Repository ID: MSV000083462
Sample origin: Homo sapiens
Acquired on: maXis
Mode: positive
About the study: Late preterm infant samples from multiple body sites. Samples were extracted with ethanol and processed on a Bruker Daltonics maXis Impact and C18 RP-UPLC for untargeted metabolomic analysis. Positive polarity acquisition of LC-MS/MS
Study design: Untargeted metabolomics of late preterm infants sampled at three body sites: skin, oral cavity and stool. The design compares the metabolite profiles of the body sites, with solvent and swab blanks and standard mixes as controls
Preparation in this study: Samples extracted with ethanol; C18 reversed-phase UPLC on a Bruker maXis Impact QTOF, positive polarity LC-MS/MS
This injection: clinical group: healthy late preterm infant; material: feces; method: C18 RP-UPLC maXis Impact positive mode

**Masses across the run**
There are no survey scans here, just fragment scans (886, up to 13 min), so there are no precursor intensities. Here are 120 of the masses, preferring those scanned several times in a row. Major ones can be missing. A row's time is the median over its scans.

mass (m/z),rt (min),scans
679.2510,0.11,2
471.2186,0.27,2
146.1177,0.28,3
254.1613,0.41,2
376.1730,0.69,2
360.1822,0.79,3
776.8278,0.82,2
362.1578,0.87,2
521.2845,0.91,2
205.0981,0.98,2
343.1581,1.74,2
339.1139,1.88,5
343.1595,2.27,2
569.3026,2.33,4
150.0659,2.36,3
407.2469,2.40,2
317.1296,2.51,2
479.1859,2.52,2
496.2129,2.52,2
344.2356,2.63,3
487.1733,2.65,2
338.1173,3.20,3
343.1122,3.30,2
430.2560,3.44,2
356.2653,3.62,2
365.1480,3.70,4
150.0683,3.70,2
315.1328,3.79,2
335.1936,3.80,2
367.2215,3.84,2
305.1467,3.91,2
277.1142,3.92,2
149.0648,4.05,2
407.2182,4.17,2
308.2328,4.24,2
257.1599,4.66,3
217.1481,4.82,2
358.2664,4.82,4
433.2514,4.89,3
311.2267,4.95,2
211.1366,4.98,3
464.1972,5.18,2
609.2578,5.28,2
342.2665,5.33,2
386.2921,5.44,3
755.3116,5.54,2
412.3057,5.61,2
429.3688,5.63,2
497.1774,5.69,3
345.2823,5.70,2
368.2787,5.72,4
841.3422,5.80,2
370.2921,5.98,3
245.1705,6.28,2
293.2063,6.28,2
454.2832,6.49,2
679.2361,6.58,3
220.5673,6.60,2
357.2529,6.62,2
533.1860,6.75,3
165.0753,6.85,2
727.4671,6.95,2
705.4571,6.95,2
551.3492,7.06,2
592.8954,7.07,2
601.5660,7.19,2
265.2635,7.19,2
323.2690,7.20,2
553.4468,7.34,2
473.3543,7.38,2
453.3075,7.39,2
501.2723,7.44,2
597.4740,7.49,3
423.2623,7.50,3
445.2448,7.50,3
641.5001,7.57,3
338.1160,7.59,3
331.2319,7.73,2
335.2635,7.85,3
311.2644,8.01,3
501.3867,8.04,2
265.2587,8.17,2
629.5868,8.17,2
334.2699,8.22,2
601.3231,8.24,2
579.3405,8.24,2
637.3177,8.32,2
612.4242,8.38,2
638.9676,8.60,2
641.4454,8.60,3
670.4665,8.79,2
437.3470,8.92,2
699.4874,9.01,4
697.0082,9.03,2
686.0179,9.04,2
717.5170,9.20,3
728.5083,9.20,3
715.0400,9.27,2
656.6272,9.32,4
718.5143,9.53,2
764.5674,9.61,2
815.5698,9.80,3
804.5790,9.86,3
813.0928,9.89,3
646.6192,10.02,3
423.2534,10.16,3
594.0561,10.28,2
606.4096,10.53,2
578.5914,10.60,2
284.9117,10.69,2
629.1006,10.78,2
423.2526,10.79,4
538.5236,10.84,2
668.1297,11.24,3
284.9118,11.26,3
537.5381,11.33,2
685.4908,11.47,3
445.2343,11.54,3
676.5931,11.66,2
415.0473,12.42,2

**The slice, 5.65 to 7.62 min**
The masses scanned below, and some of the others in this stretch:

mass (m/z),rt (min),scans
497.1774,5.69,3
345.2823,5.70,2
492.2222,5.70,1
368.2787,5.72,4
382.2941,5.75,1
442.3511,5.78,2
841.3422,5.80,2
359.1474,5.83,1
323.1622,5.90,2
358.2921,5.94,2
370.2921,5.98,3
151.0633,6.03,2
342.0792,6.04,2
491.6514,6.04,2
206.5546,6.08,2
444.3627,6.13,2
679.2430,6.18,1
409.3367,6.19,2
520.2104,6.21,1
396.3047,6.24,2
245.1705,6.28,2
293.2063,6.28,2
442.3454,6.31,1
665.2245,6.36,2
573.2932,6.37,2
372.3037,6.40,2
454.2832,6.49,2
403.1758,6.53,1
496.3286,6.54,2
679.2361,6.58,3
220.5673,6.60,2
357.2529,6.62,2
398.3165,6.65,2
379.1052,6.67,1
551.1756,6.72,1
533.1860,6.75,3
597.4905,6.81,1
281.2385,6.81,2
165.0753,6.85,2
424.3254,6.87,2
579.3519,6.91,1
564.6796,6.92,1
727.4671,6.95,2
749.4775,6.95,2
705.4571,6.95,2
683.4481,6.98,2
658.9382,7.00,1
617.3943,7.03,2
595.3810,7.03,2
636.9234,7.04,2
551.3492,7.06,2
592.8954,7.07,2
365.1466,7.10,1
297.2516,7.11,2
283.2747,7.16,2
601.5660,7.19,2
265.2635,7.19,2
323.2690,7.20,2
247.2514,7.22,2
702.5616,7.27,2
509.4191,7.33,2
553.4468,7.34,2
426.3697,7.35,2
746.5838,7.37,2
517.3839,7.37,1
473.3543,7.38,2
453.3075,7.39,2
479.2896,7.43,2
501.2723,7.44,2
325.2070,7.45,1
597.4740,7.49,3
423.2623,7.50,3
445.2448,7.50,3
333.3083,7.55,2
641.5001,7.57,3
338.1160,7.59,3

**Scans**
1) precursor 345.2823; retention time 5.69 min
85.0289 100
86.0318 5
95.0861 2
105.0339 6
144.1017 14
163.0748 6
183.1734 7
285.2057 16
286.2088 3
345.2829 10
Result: Best ion formula, uncertain: C19H38NO4+. The selected precursor is its M+1 isotope peak. Confidence 0.56.

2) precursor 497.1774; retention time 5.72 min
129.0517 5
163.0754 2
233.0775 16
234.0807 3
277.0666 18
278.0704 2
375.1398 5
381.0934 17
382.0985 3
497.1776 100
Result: Ion C25H30NaO9+, likely [M+Na]+ of C25H30O9; structure open. Confidence 0.90. Class: Benzene and substituted derivatives.
Annotated peaks: 129.0517 C4H10NaO3+; 233.0775 C11H14NaO4+; 277.0666 C12H14NaO6+; 375.1398 C18H24NaO7+; 381.0934 C19H18NaO7+; 497.1776 C25H30NaO9+ precursor

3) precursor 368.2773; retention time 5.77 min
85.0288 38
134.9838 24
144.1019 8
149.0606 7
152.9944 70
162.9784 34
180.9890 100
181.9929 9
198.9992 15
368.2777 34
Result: Best ion formula, uncertain: C21H38NO4+. Some main peaks are unassigned, so the spectrum may be mixed.

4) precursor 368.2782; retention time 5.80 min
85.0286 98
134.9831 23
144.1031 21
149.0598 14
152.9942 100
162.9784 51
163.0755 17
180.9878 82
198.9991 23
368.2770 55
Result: Best ion formula, uncertain: C21H38NO4+. Some main peaks are unassigned, so the spectrum may be mixed.

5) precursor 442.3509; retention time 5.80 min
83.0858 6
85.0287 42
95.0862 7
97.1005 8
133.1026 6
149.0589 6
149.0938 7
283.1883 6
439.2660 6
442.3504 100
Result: Best ion formula, uncertain: C25H48NO5+. This scan alone may not settle the call. Confidence 0.88.
Annotated peaks: 83.0858 C6H11+; 85.0287 C4H5O2+; 95.0862 C7H11+; 97.1005 C7H13+; 133.1026 C10H13+; 149.0589 C9H9O2+; 283.1883 C16H27O4+; 442.3504 C25H48NO5+ precursor

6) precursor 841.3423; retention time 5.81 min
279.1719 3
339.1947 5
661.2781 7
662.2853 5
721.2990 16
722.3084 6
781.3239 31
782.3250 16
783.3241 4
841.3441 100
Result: Precursor loses C2H4O2 to 781.3239, C6H12O6 to 661.2781.

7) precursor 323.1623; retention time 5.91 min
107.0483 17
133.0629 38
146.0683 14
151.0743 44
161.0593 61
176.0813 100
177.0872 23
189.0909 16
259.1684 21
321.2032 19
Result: Best ion formula, uncertain: C21H23O3+. This scan alone may not settle the call. Some main peaks are unassigned, so the spectrum may be mixed.

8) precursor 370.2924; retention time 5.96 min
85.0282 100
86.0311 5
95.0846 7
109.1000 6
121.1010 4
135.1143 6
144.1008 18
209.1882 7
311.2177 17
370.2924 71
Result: Tentatively the lipid CAR 14:1 (C21H40NO4, [M]+). Confidence 0.57.
Annotated peaks: 85.0282 C4H5O2+; 95.0846 C7H11+; 109.1000 C8H13+; 121.1010 C9H13+; 144.1008 C7H14NO2+; 370.2924 C21H40NO4+ precursor

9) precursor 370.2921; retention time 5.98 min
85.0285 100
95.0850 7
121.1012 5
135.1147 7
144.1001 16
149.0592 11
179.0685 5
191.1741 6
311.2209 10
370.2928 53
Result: Tentatively the lipid CAR 14:1 (C21H40NO4, [M]+). This scan alone may not settle the call. Confidence 0.54.
Annotated peaks: 85.0285 C4H5O2+; 95.0850 C7H11+; 121.1012 C9H13+; 149.0592 C9H9O2+; 311.2209 C18H31O4+ loss of C3H9N; 370.2928 C21H40NO4+ precursor

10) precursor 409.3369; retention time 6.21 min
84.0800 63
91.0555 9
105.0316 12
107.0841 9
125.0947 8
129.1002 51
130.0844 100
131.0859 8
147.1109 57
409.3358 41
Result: Small ions: 84.0800 C5H10N+.

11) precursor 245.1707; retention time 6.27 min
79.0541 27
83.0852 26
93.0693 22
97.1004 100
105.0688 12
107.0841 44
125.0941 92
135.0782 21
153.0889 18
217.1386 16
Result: Precursor loses C2H4 to 217.1386. Small ions: 83.0852 C6H11+.

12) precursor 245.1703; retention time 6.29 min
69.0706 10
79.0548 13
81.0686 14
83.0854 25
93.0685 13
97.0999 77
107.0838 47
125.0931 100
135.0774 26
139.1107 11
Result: Small ions: 83.0854 C6H11+, 69.0706 C5H9+.

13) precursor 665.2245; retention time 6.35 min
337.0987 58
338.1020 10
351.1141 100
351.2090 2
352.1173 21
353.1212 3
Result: Formula candidates: C35H37O13+ 0.22; C28H41O18+ 0.10.

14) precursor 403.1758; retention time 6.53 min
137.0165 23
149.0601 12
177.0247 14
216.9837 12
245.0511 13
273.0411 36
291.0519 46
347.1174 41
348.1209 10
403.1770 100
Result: Best ion formula, uncertain: C22H27O7+. Confidence 0.57.
Annotated peaks: 149.0601 C9H9O2+; 273.0411 C14H9O6+; 291.0519 C14H11O7+; 347.1174 C18H19O7+ loss of C4H8; 403.1770 C22H27O7+ precursor

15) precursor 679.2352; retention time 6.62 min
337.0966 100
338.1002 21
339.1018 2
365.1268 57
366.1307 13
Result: Formula candidates: C43H35O8+ 0.12.

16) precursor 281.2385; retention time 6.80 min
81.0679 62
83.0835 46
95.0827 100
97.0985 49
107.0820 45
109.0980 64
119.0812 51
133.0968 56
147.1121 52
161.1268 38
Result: No annotation.

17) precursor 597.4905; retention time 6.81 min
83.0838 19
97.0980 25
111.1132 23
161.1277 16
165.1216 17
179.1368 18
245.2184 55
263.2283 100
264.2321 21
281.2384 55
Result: No confident match or formula.

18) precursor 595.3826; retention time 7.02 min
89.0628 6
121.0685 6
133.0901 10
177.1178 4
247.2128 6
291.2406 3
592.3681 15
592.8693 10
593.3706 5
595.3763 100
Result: Best ion formula, uncertain: C31H56NaO9+. This scan alone may not settle the call.

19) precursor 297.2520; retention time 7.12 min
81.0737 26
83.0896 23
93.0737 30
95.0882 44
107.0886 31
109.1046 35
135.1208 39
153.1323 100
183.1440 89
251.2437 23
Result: No annotation.

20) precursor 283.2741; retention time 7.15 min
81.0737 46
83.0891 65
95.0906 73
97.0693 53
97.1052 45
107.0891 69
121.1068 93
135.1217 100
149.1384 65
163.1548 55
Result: Not annotated.

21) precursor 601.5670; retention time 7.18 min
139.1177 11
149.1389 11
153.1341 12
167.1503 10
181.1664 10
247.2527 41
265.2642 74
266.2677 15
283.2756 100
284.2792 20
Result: Small ions: 149.1389 C5H17N4O+.

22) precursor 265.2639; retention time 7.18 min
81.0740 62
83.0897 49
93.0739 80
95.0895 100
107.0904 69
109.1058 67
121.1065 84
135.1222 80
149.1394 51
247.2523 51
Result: Best ion formula, uncertain: C17H33N2+. Some main peaks are unassigned, so the spectrum may be mixed.

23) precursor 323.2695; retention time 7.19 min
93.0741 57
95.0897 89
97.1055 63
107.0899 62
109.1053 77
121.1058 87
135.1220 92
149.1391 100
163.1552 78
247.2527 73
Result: No confident match or formula.

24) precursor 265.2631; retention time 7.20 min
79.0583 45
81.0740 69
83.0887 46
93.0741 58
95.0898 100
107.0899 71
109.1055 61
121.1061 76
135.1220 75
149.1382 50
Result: Best ion formula, uncertain: C17H33N2+. Some main peaks are unassigned, so the spectrum may be mixed.

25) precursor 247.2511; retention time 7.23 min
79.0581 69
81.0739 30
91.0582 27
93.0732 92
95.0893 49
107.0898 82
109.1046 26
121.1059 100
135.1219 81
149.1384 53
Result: No annotation.

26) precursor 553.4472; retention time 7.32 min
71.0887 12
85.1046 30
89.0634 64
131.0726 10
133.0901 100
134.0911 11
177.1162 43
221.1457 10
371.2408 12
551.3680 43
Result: Best ion formula, uncertain: C28H61N2O8+. This ion alone may not settle the call.

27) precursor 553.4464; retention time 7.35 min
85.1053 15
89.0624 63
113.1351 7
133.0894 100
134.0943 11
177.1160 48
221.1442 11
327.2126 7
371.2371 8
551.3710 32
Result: Best ion formula, uncertain: C28H61N2O8+. This ion alone may not settle the call. Confidence 0.88.
Annotated peaks: 327.2126 C13H31N2O7+; 371.2371 C15H35N2O8+

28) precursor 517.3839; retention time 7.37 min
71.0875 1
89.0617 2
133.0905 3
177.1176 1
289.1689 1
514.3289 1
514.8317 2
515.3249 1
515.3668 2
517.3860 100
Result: Small ions: 89.0617 C4H9O2+, 71.0875 C5H11+.

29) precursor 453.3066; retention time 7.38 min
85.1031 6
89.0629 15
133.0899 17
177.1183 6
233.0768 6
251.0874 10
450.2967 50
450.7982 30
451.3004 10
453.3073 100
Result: Small ions: 85.1031 C6H13+.

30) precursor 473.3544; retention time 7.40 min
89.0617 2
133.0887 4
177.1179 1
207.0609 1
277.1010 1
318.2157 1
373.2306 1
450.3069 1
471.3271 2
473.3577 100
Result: Small ions: 89.0617 C4H9O2+.

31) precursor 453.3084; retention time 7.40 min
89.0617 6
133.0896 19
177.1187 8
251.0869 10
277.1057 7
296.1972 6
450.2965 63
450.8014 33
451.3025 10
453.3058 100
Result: Best ion formula, uncertain: C22H45O9+. The call may need more than this one scan.

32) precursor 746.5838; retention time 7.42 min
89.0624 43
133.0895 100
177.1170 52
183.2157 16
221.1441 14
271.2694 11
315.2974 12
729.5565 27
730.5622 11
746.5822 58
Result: Precursor loses NH3 to 729.5565.

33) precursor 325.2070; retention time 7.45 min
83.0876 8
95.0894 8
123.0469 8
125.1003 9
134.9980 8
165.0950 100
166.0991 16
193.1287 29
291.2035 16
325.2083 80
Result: Small ions: 83.0876 C6H11+.

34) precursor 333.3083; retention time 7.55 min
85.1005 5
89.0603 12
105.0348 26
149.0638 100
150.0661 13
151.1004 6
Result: Small ions: 89.0603 C4H9O2+, 85.1005 C6H13+.

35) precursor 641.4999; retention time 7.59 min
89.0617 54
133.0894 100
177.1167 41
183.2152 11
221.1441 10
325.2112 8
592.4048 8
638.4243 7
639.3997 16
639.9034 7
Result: Small ions: 89.0617 C4H9O2+.

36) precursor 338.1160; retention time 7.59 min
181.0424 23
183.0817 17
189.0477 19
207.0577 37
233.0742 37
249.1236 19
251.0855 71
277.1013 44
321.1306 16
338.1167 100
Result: Formula candidates: C15H20N3O4S+ 0.35.

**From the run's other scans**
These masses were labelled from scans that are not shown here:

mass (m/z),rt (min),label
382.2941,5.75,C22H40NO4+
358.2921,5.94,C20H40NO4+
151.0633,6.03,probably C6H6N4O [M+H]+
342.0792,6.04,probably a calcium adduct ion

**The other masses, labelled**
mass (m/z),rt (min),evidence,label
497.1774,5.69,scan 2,probably C25H30O9 [M+Na]+
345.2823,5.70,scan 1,perhaps an isotope peak of C19H38NO4+
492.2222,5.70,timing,probably [M+NH4]+ of the molecule that gives 497.1774 (C25H30O9)
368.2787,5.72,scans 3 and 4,tentatively C21H38NO4+ (the spectrum may be mixed)
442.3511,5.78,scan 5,tentatively C25H48NO5+
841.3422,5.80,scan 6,unknown
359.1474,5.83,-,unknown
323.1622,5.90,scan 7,tentatively C21H23O3+ (the spectrum may be mixed)
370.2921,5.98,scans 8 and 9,"tentatively CAR 14:1, C21H40NO4 [M]+"
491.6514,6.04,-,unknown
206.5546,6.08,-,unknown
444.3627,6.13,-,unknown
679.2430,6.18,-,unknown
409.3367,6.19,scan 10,unknown
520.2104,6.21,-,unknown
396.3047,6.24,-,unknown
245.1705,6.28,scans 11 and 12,unknown
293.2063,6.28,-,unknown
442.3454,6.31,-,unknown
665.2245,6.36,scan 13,unknown
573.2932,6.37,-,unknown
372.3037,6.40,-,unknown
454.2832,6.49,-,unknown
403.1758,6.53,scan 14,tentatively C22H27O7+
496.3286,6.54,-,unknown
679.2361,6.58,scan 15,unknown
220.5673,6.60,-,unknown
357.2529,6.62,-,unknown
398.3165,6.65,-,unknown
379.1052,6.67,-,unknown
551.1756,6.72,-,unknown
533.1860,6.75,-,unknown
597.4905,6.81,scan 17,unknown
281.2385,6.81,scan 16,unknown
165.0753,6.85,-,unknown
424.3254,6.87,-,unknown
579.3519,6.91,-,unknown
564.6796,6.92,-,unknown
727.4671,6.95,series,"probably a PEG-type polymer or detergent, in a series with steps of C2H4O"
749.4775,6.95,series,"probably a PEG-type polymer or detergent, in a series with steps of C2H4O"
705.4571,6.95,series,"probably a PEG-type polymer or detergent, in a series with steps of C2H4O"
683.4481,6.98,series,"probably a PEG-type polymer or detergent, in a series with steps of C2H4O"
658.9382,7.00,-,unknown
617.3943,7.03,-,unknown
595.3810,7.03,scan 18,tentatively C31H56NaO9+
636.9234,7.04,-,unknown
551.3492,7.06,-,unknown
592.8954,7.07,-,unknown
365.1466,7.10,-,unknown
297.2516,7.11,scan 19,unknown
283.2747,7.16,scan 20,unknown
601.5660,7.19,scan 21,unknown
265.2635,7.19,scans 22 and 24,tentatively C17H33N2+ (the spectrum may be mixed)
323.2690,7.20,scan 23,unknown
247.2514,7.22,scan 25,unknown
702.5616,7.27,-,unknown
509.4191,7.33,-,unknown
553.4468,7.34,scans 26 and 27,tentatively C28H61N2O8+
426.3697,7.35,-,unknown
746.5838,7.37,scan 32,unknown
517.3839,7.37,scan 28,unknown
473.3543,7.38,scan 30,unknown
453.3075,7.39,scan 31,tentatively C22H45O9+
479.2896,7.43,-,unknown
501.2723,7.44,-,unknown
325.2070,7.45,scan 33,unknown
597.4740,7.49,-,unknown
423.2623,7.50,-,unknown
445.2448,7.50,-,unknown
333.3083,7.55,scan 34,unknown
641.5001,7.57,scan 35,unknown
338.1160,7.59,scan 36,unknown

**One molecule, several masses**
- At 5.69 min, 2 masses probably come from one molecule, C25H30O9: 497.1774 [M+Na]+ and 492.2222 [M+NH4]+.